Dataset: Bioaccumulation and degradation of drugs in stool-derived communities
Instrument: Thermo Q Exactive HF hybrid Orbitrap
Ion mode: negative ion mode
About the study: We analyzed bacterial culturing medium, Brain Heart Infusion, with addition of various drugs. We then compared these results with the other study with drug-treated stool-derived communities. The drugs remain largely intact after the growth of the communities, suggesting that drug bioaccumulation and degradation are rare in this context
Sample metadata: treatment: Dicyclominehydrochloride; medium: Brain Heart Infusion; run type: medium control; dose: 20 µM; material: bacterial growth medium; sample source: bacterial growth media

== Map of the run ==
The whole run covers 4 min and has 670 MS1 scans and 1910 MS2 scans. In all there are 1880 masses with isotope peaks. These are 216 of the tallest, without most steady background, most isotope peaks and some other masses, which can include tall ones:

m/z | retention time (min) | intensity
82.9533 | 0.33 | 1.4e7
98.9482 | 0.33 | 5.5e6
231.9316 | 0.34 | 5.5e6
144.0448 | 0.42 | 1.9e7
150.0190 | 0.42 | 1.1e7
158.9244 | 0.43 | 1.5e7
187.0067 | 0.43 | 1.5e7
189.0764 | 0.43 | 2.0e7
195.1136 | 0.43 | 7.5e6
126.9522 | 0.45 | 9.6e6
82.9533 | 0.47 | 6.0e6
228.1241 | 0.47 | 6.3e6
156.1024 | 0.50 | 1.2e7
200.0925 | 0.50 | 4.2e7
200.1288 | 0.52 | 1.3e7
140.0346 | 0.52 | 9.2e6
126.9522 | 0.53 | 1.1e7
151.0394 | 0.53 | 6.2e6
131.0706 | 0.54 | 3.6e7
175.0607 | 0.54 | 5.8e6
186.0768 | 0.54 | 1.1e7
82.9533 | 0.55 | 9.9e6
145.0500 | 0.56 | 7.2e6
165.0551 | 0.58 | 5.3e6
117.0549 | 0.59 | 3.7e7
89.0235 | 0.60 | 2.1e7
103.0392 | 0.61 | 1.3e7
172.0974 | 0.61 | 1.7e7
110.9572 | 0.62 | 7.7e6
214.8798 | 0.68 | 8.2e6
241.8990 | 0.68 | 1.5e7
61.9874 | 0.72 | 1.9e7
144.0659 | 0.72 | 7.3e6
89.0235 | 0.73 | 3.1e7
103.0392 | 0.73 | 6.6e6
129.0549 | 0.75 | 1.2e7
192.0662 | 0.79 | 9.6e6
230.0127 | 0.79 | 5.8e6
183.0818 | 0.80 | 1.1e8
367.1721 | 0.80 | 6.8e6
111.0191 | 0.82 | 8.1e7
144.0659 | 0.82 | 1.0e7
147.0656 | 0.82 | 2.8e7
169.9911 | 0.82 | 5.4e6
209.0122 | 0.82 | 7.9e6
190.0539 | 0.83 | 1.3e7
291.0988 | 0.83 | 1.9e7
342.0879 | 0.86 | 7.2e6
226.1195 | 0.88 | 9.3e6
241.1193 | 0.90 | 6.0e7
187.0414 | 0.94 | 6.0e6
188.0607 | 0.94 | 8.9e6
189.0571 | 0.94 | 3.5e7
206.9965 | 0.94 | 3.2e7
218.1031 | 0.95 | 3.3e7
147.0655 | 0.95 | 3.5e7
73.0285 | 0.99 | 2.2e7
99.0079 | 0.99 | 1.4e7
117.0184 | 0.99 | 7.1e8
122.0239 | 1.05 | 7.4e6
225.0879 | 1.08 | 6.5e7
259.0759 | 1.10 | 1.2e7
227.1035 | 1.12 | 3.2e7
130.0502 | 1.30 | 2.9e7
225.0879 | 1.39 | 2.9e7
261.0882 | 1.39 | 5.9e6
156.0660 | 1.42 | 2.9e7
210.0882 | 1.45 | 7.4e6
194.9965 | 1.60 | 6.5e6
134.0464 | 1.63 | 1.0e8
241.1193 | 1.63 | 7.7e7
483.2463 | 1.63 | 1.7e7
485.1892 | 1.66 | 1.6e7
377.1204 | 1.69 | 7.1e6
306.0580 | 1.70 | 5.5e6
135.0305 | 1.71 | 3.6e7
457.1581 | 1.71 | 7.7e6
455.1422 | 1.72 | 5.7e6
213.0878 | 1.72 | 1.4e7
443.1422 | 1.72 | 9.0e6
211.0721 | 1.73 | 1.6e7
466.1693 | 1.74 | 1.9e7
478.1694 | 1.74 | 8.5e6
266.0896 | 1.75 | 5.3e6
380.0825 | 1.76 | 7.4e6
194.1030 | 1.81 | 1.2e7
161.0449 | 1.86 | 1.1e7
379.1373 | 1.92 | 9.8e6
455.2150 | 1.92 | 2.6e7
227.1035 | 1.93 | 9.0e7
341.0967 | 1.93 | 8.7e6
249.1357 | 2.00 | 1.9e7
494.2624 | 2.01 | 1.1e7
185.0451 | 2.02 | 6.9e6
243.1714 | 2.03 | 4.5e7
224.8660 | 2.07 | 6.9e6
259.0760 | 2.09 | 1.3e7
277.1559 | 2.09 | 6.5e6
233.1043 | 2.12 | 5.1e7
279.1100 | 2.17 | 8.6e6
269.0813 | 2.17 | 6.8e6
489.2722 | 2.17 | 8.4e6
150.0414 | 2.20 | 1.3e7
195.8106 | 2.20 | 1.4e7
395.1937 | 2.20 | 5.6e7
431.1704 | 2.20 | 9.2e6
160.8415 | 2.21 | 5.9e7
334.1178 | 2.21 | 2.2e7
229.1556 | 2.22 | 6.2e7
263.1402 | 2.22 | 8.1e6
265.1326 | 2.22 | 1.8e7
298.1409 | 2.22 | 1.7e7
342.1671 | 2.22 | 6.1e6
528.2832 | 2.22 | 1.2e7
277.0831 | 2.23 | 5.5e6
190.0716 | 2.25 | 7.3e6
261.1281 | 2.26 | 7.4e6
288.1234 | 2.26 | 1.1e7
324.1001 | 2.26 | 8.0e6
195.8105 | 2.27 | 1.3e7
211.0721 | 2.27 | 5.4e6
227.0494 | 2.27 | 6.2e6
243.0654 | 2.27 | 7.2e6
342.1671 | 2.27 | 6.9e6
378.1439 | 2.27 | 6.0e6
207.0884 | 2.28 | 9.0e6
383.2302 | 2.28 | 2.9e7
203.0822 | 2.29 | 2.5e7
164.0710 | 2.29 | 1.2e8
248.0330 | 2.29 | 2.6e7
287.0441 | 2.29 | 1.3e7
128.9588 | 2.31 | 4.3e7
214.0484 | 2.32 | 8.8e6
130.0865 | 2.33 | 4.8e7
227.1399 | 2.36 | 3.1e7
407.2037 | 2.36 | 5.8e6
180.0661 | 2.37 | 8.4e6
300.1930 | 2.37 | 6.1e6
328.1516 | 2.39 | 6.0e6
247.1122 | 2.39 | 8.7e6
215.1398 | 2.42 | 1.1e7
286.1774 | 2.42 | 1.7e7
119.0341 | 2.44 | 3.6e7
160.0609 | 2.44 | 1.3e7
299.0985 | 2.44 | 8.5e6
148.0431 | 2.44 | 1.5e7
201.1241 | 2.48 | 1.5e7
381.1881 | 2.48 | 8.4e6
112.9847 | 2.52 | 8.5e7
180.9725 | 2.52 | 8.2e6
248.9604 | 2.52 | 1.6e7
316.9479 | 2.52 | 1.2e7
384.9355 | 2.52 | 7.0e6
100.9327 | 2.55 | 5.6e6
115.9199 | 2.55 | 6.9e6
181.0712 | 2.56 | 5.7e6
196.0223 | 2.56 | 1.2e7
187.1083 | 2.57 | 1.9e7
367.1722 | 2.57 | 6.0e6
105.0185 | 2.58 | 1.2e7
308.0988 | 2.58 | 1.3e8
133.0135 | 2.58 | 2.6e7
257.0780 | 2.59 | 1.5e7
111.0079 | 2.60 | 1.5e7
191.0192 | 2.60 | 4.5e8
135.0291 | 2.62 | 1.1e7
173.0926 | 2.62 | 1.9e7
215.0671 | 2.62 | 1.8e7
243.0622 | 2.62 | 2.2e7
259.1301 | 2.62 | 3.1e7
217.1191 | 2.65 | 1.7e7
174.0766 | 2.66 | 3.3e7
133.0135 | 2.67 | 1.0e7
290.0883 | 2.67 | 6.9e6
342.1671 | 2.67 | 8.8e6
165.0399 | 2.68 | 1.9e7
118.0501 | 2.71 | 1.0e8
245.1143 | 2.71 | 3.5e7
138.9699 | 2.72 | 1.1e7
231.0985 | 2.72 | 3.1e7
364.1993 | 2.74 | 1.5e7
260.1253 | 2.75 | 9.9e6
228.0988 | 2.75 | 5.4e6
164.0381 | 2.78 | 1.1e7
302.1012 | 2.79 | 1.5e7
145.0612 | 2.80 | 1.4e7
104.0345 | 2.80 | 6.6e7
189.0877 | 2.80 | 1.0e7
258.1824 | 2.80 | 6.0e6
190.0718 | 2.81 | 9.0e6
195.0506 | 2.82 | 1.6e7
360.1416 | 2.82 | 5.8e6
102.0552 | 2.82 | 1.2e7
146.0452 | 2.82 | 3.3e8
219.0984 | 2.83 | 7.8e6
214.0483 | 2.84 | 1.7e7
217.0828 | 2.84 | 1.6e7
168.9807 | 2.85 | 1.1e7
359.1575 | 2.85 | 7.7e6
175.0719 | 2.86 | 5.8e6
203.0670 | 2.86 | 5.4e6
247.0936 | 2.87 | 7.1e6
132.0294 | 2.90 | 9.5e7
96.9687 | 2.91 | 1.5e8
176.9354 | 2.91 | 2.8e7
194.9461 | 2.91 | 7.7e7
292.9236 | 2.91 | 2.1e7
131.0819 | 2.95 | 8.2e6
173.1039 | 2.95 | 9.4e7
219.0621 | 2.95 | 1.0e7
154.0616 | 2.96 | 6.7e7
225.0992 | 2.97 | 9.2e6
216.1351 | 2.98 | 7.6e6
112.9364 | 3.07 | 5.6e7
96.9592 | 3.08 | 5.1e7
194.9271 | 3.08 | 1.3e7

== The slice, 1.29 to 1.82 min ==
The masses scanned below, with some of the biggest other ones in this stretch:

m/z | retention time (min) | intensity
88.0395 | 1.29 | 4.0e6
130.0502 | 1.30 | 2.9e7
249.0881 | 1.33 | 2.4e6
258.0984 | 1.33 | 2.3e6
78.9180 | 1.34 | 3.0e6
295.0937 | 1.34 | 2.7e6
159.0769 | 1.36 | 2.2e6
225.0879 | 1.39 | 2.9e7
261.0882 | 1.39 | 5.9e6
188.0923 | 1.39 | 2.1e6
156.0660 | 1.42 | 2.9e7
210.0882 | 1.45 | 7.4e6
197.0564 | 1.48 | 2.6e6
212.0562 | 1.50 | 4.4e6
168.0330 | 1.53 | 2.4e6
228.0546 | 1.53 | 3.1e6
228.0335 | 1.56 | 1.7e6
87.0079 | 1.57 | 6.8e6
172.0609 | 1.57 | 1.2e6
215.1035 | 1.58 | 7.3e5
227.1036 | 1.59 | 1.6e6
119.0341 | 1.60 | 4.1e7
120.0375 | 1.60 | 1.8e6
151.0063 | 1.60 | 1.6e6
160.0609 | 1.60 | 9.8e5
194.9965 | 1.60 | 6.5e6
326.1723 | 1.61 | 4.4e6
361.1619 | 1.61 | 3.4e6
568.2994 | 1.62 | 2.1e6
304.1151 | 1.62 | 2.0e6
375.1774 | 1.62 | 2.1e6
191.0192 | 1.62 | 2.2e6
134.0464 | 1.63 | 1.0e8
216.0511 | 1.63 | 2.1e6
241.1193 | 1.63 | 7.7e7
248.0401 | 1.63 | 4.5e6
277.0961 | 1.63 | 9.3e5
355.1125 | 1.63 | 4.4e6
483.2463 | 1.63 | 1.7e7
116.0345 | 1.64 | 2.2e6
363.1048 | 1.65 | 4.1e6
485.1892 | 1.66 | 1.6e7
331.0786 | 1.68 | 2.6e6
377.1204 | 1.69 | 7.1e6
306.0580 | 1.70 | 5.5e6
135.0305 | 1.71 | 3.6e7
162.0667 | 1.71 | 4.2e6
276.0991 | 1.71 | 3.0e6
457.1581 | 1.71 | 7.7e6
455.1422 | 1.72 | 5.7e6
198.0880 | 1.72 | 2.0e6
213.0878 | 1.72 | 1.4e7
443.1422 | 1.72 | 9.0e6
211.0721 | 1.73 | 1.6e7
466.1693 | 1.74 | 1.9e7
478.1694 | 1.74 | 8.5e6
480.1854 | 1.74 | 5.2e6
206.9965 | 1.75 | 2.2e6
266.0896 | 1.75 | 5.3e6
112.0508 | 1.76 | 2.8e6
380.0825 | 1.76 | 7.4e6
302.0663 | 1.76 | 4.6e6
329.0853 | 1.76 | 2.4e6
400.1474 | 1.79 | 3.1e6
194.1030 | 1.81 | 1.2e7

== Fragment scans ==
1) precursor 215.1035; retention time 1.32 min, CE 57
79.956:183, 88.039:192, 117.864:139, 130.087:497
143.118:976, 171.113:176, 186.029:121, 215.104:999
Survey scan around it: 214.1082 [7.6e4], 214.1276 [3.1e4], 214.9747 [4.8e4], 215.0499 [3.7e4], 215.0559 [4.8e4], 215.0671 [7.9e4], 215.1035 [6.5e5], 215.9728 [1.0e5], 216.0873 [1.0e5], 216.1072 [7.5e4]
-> C9H15N2O4-; most likely C9H16N2O4 as [M-H]-. No structure assigned.
Annotated peaks: 88.039 C3H6NO2-; 130.087 C6H12NO2- loss of C3H3NO2; 143.118 C7H15N2O- loss of C2O3; 171.113 C8H15N2O2- loss of CO2; 215.104 C9H15N2O4- precursor
Chance of each structure for C9H16N2O4 [M-H]-: 0.20 2-[(2-formamidoacetyl)amino]-4-methylpentanoic acid, CC(C)CC(NC(=O)CNC=O)C(=O)O; 0.14 CCC(C)C(NC(=O)CNC=O)C(=O)O (in silico); 0.05 2-[(2-formamidoacetyl)-methylamino]-3-methylbutanoic acid, CC(C)C(C(=O)O)N(C)C(=O)CNC=O; 0.61 something else

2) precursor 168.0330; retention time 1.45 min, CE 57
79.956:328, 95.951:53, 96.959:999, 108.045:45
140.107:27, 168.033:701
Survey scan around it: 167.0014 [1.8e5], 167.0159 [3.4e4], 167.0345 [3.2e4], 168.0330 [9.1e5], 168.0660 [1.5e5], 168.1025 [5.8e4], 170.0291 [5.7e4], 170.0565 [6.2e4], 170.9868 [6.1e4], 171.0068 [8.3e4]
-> C4H10NO4S-; most likely C4H11NO4S as [M-H]-. No structure assigned.
Annotated peaks: 96.959 HO4S- loss of C4H9N; 168.033 C4H10NO4S- precursor
Chance of each structure for C4H11NO4S [M-H]-: 0.18 [2-(dimethylamino)ethoxy]sulfonic acid, CN(C)CCOS(=O)(=O)O; 0.07 2-(ethylamino)ethyl hydrogen sulfate, CCNCCOS(=O)(=O)O; 0.03 (2-amino-2-methylpropyl) hydrogen sulfate, CC(C)(N)COS(=O)(=O)O; 0.72 something else

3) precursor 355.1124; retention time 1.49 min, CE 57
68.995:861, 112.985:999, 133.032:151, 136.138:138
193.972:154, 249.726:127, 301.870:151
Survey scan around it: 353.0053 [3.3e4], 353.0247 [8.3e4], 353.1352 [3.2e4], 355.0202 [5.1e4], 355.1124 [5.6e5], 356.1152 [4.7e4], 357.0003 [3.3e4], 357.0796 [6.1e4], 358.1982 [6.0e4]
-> Composition C13H18F3N2O6-; not identified further. Class: Carboxylic acids and derivatives. This ion alone may not settle the call.
Annotated peaks: 68.995 CF3-; 112.985 C2F3O2-

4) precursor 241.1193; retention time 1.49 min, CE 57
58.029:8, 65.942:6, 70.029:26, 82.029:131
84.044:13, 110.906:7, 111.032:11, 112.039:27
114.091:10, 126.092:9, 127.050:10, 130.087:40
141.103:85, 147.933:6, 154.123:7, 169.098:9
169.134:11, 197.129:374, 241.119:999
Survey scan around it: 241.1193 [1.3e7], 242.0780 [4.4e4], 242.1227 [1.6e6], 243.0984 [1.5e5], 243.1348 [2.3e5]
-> C11H17N2O4-; most likely C11H18N2O4 as [M-H]-. No structure assigned.
Annotated peaks: 70.029 C3H4NO-; 82.029 C4H4NO-; 112.039 C5H6NO2-; 130.087 C6H12NO2-; 141.103 C7H13N2O-; 197.129 C10H17N2O2- loss of CO2; 241.119 C11H17N2O4- precursor
Chance of each structure for C11H18N2O4 [M-H]-: 0.41 Pyroglutamylleucine, CC(C)CC(NC(=O)C1CCC(=O)N1)C(=O)O; 0.28 PyroglutamylIsoleucine, CCC(C)C(NC(=O)C1CCC(=O)N1)C(=O)O; 0.05 2-[(5-oxopyrrolidine-2-carbonyl)amino]hexanoic acid, CCCCC(NC(=O)C1CCC(=O)N1)C(=O)O; 0.26 something else

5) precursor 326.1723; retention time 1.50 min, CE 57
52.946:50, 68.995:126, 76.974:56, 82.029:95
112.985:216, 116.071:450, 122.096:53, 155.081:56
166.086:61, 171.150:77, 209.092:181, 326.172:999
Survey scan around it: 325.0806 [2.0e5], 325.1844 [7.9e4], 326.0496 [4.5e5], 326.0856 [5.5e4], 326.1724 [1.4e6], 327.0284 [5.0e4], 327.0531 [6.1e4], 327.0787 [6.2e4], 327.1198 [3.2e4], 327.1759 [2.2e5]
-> Composition C15H24N3O5-; not identified further.
Annotated peaks: 82.029 C4H4NO-; 116.071 C5H10NO2-; 122.096 C8H12N-; 155.081 C7H11N2O2-; 166.086 C9H12NO2-; 171.150 C9H19N2O-; 209.092 C10H13N2O3-; 326.172 C15H24N3O5- precursor

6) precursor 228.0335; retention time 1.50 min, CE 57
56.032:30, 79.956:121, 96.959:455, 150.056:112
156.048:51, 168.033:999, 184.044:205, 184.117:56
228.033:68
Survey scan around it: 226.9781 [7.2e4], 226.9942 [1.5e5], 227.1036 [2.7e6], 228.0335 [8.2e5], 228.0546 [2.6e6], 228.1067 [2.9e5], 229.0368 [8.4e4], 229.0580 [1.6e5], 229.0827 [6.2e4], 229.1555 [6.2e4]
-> Composition C9H10NO4S-; not identified further. This scan alone may not settle the call. The spectrum may be mixed.

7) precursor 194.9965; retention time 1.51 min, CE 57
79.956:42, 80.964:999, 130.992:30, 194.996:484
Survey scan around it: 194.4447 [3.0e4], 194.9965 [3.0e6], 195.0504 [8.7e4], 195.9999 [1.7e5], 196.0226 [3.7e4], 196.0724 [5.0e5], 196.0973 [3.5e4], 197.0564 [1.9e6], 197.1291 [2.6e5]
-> C5H7O6S-; most likely C5H8O6S as [M-H]-. No structure assigned.
Annotated peaks: 80.964 HO3S-; 194.996 C5H7O6S- precursor
Chance of each structure for C5H8O6S [M-H]-: 0.07 O=C(O)C(=O)CCCS(=O)(=O)O (in silico); 0.05 2-oxo-4-sulfopentanoic acid, CC(CC(=O)C(=O)O)S(=O)(=O)O; 0.03 COC(=O)C(=O)CCS(=O)(=O)O (in silico); 0.85 something else

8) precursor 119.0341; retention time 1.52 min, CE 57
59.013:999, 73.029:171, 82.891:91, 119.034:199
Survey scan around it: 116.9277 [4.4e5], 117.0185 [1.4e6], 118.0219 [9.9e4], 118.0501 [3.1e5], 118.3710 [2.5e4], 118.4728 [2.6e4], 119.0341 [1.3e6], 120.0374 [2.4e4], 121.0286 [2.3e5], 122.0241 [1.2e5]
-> Composition C4H7O4-; not identified further.
Annotated peaks: 59.013 C2H3O2- loss of C2H4O2; 73.029 C3H5O2- loss of CH2O2; 119.034 C4H7O4- precursor

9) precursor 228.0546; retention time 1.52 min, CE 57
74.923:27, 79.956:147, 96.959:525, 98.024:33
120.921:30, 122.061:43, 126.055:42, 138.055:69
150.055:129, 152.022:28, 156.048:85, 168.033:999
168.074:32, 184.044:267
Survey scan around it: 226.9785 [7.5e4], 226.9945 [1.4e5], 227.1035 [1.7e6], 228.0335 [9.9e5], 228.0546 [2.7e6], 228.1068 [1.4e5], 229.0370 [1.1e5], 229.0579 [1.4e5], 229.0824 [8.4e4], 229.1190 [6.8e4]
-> C6H14NO6S-; most likely C4H11NO4S as [M+CH3COO]-. No structure assigned.
Annotated peaks: 96.959 HO4S-; 126.055 C6H8NO2-; 168.033 C4H10NO4S- loss of C2H4O2
Chance of each structure for C4H11NO4S [M+CH3COO]-: 0.10 [2-(dimethylamino)ethoxy]sulfonic acid, CN(C)CCOS(=O)(=O)O; 0.04 (2-amino-2-methylpropyl) hydrogen sulfate, CC(C)(N)COS(=O)(=O)O; 0.03 2-(ethylamino)ethyl hydrogen sulfate, CCNCCOS(=O)(=O)O; 0.83 something else

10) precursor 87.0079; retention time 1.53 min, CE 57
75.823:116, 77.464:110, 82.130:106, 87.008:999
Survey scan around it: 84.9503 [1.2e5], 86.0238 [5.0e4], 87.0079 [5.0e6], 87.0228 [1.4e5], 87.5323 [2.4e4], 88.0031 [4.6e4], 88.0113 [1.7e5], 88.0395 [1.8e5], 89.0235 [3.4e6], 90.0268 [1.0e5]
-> Composition C3H3O3-; not identified further. Possibly formed in the source.

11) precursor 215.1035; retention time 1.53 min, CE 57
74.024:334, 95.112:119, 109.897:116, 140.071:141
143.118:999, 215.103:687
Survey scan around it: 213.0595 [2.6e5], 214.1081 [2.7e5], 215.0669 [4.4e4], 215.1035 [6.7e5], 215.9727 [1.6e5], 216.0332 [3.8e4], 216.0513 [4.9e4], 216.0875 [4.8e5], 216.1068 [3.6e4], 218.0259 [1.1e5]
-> C9H15N2O4-; most likely C9H16N2O4 as [M-H]-. No structure assigned. Class: Carboxylic acids and derivatives.
Annotated peaks: 74.024 C2H4NO2-; 140.071 C7H10NO2- loss of C2H5NO2; 143.118 C7H15N2O- loss of C2O3; 215.103 C9H15N2O4- precursor

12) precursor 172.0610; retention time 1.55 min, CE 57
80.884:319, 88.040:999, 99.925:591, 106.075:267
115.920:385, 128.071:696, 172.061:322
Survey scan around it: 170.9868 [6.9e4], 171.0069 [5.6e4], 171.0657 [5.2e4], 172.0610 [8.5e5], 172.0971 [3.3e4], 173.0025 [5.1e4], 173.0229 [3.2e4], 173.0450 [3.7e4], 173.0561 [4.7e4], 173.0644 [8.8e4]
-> C7H10NO4-; most likely C7H11NO4 as [M-H]-. No structure assigned. This scan alone may not settle the call.
Annotated peaks: 88.040 C3H6NO2- loss of C4H4O2; 128.071 C6H10NO2- loss of CO2; 172.061 C7H10NO4- precursor
Chance of each structure for C7H11NO4 [M-H]-: 0.16 2-(2-oxobutanoylamino)propanoic acid, CCC(=O)C(=O)NC(C)C(=O)O; 0.84 something else

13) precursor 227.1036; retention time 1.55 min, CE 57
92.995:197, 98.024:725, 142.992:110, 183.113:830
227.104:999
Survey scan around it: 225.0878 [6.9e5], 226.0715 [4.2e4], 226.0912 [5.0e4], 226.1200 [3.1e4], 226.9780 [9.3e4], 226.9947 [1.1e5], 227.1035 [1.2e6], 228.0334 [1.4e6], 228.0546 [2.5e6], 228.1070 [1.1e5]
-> C10H15N2O4-; most likely C10H16N2O4 as [M-H]-. No structure assigned.
Annotated peaks: 98.024 C4H4NO2-; 183.113 C9H15N2O2- loss of CO2; 227.104 C10H15N2O4- precursor
Chance of each structure for C10H16N2O4 [M-H]-: 0.07 CC(C)CC1NC(=O)C(CC(=O)O)NC1=O; 0.04 2-(5-butan-2-yl-3,6-dioxopiperazin-2-yl)acetic acid, CCC(C)C1NC(=O)C(CC(=O)O)NC1=O (in silico); 0.89 something else

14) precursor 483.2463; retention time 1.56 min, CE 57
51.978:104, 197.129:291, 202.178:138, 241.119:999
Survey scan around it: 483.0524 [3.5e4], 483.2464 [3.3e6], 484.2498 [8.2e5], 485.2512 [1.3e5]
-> Elutes with scan 4, and the two masses fit one molecule, C11H18N2O4, as [M-H]- there and [2M-H]- here. The ion is then C22H35N4O8-.
Annotated peaks: 197.129 C10H17N2O2-

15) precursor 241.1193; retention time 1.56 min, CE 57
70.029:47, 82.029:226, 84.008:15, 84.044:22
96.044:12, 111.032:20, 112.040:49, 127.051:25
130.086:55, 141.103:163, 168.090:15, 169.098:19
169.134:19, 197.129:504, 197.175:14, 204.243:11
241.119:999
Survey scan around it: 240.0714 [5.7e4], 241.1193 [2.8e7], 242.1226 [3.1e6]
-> C11H17N2O4-; most likely C11H18N2O4 as [M-H]-. No structure assigned. Class: Carboxylic acids and derivatives.
Annotated peaks: 70.029 C3H4NO-; 82.029 C4H4NO-; 84.044 C4H6NO-; 112.040 C5H6NO2-; 127.051 C5H7N2O2-; 130.086 C6H12NO2-; 141.103 C7H13N2O-; 197.129 C10H17N2O2- loss of CO2; 241.119 C11H17N2O4- precursor
Chance of each structure for C11H18N2O4 [M-H]-: 0.41 Pyroglutamylleucine, CC(C)CC(NC(=O)C1CCC(=O)N1)C(=O)O; 0.28 PyroglutamylIsoleucine, CCC(C)C(NC(=O)C1CCC(=O)N1)C(=O)O; 0.05 2-[(5-oxopyrrolidine-2-carbonyl)amino]hexanoic acid, CCCCC(NC(=O)C1CCC(=O)N1)C(=O)O; 0.26 something else

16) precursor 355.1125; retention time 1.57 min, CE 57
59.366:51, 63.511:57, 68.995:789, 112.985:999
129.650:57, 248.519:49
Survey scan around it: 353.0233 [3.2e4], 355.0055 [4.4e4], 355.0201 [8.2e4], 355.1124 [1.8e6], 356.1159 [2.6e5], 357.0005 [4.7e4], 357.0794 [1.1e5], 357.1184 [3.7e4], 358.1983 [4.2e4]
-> Comes out with scan 4, and together they fit one molecule, C11H18N2O4, as [M-H]- there and [M+CF3COO]- here. So this ion is probably C13H18F3N2O6-.
Annotated peaks: 68.995 CF3-; 112.985 C2F3O2-

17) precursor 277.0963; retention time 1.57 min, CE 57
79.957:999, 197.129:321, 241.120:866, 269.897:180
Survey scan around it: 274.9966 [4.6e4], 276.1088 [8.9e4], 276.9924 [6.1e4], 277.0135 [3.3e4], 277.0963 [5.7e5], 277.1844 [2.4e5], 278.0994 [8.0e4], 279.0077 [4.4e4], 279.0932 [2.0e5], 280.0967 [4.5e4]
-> Comes out with scan 4, and together they fit one molecule, C11H18N2O4, as [M-H]- there and [M+Cl]- here. That would make the ion C11H18ClN2O4-.
Annotated peaks: 197.129 C10H17N2O2- loss of CHClO2; 241.120 C11H17N2O4- loss of HCl

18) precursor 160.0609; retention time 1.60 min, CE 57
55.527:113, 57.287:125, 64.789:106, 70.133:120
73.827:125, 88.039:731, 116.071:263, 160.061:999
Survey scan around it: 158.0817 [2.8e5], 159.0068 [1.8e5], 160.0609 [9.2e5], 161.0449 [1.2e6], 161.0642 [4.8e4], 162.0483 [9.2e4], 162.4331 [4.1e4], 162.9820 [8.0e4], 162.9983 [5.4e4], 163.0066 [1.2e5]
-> Likely 2-(2-hydroxypropanoylamino)propanoic acid, CC(O)C(=O)NC(C)C(=O)O (C6H11NO4, [M-H]-).
Annotated peaks: 88.039 C3H6NO2- loss of C3H4O2; 116.071 C5H10NO2- loss of CO2; 160.061 C6H10NO4- precursor
Chance of each structure for C6H11NO4 [M-H]-: 0.73 2-(2-hydroxypropanoylamino)propanoic acid, CC(O)C(=O)NC(C)C(=O)O; 0.27 something else

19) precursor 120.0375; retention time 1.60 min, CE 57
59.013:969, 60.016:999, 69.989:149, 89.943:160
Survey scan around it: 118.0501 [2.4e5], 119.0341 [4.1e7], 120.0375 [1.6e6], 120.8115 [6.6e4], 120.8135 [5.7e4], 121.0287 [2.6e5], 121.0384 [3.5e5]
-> Composition C4H7O4-; not identified further. The selected precursor is its M+1 isotope peak.

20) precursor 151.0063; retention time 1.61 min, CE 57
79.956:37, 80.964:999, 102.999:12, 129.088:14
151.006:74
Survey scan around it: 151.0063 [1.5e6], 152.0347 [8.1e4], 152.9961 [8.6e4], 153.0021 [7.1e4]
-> C4H7O4S-; most likely C4H8O4S as [M-H]-. No structure assigned.
Annotated peaks: 80.964 HO3S- loss of C4H6O; 151.006 C4H7O4S- precursor
Chance of each structure for C4H8O4S [M-H]-: 0.07 3-oxobutane-1-sulfonic acid, CC(=O)CCS(=O)(=O)O; 0.03 C=C(CO)CS(=O)(=O)O (in silico); 0.90 something else

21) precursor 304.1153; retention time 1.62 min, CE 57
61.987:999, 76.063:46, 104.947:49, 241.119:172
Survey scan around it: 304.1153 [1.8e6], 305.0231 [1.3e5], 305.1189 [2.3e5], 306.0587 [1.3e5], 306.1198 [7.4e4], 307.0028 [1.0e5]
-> Appears at about the same time as scan 4, and together they fit one molecule, C11H18N2O4, as [M-H]- there and [M+NO3]- here. So this ion is probably C11H18N3O7-.

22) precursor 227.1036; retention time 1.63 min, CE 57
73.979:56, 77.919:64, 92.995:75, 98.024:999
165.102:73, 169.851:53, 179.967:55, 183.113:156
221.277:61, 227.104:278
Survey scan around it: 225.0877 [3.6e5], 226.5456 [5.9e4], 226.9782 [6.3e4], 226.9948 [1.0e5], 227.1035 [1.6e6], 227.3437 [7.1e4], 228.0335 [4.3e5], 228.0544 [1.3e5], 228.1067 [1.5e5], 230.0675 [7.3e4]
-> C10H15N2O4-; most likely C10H16N2O4 as [M-H]-. No structure assigned.
Annotated peaks: 98.024 C4H4NO2-; 165.102 C9H13N2O- loss of CH2O3; 183.113 C9H15N2O2- loss of CO2; 227.104 C10H15N2O4- precursor

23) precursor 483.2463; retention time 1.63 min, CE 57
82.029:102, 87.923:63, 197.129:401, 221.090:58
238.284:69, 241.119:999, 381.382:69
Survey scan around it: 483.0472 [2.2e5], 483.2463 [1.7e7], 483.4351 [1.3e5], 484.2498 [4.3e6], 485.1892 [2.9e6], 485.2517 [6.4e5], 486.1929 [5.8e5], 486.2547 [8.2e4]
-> Appears at about the same time as scan 4, and the two masses fit one molecule, C11H18N2O4, as [M-H]- there and [2M-H]- here. So this ion is probably C22H35N4O8-.
Annotated peaks: 82.029 C4H4NO-; 197.129 C10H17N2O2-; 221.090 C11H13N2O3-

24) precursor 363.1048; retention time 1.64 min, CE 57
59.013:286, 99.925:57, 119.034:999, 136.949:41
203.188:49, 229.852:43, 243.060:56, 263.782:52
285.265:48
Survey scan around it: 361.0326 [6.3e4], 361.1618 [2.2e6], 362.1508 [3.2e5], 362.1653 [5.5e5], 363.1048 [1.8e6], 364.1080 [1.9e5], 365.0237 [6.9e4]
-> Candidate ion formulas, none certain: C13H19N2O10- 0.27.

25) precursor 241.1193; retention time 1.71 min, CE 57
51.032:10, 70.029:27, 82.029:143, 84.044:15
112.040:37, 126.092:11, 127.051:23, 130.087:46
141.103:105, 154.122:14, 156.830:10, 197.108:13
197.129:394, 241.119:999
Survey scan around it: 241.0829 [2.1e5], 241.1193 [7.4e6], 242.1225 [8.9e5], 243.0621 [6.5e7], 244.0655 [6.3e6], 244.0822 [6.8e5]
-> C11H17N2O4-; most likely C11H18N2O4 as [M-H]-. No structure assigned.
Annotated peaks: 70.029 C3H4NO-; 82.029 C4H4NO-; 112.040 C5H6NO2-; 127.051 C5H7N2O2-; 130.087 C6H12NO2-; 141.103 C7H13N2O-; 197.129 C10H17N2O2- loss of CO2; 241.119 C11H17N2O4- precursor
Chance of each structure for C11H18N2O4 [M-H]-: 0.41 Pyroglutamylleucine, CC(C)CC(NC(=O)C1CCC(=O)N1)C(=O)O; 0.28 PyroglutamylIsoleucine, CCC(C)C(NC(=O)C1CCC(=O)N1)C(=O)O; 0.05 2-[(5-oxopyrrolidine-2-carbonyl)amino]hexanoic acid, CCCCC(NC(=O)C1CCC(=O)N1)C(=O)O; 0.26 something else

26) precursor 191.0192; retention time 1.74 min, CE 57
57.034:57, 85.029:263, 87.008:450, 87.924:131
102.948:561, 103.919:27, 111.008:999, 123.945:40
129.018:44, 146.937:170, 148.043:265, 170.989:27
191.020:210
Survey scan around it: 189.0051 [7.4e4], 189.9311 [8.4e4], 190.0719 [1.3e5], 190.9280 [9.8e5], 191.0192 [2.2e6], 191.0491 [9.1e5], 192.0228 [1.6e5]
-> Citric acid, C6H8O7, [M-H]-, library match (level 2). SMILES O=C(O)CC(O)(CC(=O)O)C(=O)O.
Annotated peaks: 57.034 C3H5O-; 85.029 C4H5O2-; 87.008 C3H3O3-; 111.008 C5H3O3- loss of CH4O4; 129.018 C5H5O4- loss of CH2O3; 191.020 C6H7O7- precursor

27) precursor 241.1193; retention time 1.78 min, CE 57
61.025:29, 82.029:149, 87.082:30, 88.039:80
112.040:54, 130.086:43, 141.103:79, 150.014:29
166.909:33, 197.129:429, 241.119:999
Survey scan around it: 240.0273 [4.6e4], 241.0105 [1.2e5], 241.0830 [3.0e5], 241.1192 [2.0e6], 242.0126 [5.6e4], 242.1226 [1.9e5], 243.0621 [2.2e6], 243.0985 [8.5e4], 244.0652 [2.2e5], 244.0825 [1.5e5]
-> C11H17N2O4-; most likely C11H18N2O4 as [M-H]-. No structure assigned.
Annotated peaks: 82.029 C4H4NO-; 87.082 C5H11O-; 88.039 C3H6NO2-; 112.040 C5H6NO2-; 130.086 C6H12NO2-; 141.103 C7H13N2O-; 197.129 C10H17N2O2- loss of CO2; 241.119 C11H17N2O4- precursor
Chance of each structure for C11H18N2O4 [M-H]-: 0.41 Pyroglutamylleucine, CC(C)CC(NC(=O)C1CCC(=O)N1)C(=O)O; 0.28 PyroglutamylIsoleucine, CCC(C)C(NC(=O)C1CCC(=O)N1)C(=O)O; 0.05 2-[(5-oxopyrrolidine-2-carbonyl)amino]hexanoic acid, CCCCC(NC(=O)C1CCC(=O)N1)C(=O)O; 0.26 something else

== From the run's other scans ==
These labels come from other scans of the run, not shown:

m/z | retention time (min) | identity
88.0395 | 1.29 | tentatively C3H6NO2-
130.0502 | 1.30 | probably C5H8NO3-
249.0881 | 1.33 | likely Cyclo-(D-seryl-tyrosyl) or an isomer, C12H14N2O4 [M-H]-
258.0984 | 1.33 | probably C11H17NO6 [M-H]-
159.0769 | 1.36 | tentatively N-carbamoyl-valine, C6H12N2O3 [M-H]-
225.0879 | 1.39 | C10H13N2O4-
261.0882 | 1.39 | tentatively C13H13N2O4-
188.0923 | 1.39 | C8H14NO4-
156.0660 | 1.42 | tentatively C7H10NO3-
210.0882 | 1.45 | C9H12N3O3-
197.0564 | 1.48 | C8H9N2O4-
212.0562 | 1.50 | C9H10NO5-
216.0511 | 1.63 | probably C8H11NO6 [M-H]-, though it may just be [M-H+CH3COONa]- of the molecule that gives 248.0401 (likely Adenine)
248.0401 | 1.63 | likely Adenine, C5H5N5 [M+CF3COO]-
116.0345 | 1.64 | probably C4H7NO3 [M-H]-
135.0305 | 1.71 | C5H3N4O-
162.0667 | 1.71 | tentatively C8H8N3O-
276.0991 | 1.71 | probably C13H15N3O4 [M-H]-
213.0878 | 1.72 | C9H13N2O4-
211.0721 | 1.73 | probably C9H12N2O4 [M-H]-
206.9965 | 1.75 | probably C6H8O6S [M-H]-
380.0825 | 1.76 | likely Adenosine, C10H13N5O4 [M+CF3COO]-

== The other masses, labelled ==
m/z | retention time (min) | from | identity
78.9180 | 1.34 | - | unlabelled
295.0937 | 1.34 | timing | probably [M+HCOO]- of the molecule that gives 249.0881 (likely Cyclo-(D-seryl-tyrosyl) or an isomer)
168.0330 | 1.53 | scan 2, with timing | probably [M-H]- of the molecule that gives 228.0546 (C4H11NO4S)
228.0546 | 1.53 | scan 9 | probably C4H11NO4S [M+CH3COO]-
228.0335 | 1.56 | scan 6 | probably C9H10NO4S- (the spectrum may be mixed)
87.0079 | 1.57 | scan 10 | probably C3H3O3-
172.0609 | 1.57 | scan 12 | probably C7H11NO4 [M-H]-
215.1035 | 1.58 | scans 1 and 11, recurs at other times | probably C9H16N2O4 [M-H]- (perhaps background, or a peak's tail)
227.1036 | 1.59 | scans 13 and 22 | probably C10H16N2O4 [M-H]-
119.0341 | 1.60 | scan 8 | C4H7O4-
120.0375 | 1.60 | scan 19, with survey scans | probably an isotope peak of 119.0341
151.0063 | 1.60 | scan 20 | probably C4H8O4S [M-H]-
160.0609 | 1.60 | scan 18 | likely 2-(2-hydroxypropanoylamino)propanoic acid, C6H11NO4 [M-H]-
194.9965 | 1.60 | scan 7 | probably C5H8O6S [M-H]-
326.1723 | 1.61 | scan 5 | C15H24N3O5-
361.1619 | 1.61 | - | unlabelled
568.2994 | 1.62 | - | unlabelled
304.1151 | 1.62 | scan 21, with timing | probably [M+NO3]- of the molecule that gives 241.1193 (C11H18N2O4)
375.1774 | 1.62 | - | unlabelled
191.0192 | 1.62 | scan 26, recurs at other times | putatively Citric acid, C6H8O7 [M-H]- (perhaps background, or a peak's tail)
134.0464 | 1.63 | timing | probably [M-H]- of the molecule that gives 248.0401 (likely Adenine)
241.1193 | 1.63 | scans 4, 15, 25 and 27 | probably C11H18N2O4 [M-H]-
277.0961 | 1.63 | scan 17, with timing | probably [M+Cl]- of the molecule that gives 241.1193 (C11H18N2O4)
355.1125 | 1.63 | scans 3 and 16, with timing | probably [M+CF3COO]- of the molecule that gives 241.1193 (C11H18N2O4)
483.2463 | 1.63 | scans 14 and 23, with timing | probably [2M-H]- of the molecule that gives 241.1193 (C11H18N2O4)
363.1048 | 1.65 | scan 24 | unlabelled
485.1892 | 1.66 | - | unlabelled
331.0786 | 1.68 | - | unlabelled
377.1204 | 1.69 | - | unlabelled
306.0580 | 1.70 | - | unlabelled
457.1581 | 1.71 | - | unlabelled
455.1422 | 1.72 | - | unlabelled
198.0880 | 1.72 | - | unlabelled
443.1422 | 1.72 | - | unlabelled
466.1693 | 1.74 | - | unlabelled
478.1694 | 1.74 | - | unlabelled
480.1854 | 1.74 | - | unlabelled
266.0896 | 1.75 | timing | probably [M-H]- of the molecule that gives 380.0825 (likely Adenosine)
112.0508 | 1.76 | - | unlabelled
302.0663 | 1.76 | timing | probably [M+Cl]- of the molecule that gives 380.0825 (likely Adenosine)
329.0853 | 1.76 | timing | probably [M+NO3]- of the molecule that gives 380.0825 (likely Adenosine)
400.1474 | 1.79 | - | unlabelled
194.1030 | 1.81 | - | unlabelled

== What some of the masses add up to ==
- At 1.33 min, 2 masses probably come from one molecule, likely Cyclo-(D-seryl-tyrosyl) or an isomer (C12H14N2O4): 249.0881 [M-H]- and 295.0937 [M+HCOO]-.
- At 1.53 min, 2 masses probably come from one molecule, C4H11NO4S: 228.0546 [M+CH3COO]- and 168.0330 [M-H]-.
- At 1.63 min, 2 masses probably come from one molecule, likely Adenine (C5H5N5): 248.0401 [M+CF3COO]- and 134.0464 [M-H]-.
- At 1.63 min, 5 masses probably come from one molecule, C11H18N2O4: 241.1193 [M-H]-, 277.0961 [M+Cl]-, 304.1151 [M+NO3]-, 355.1125 [M+CF3COO]- and 483.2463 [2M-H]-.
- At 1.76 min, 4 masses probably come from one molecule, likely Adenosine (C10H13N5O4): 380.0825 [M+CF3COO]-, 266.0896 [M-H]-, 302.0663 [M+Cl]- and 329.0853 [M+NO3]-.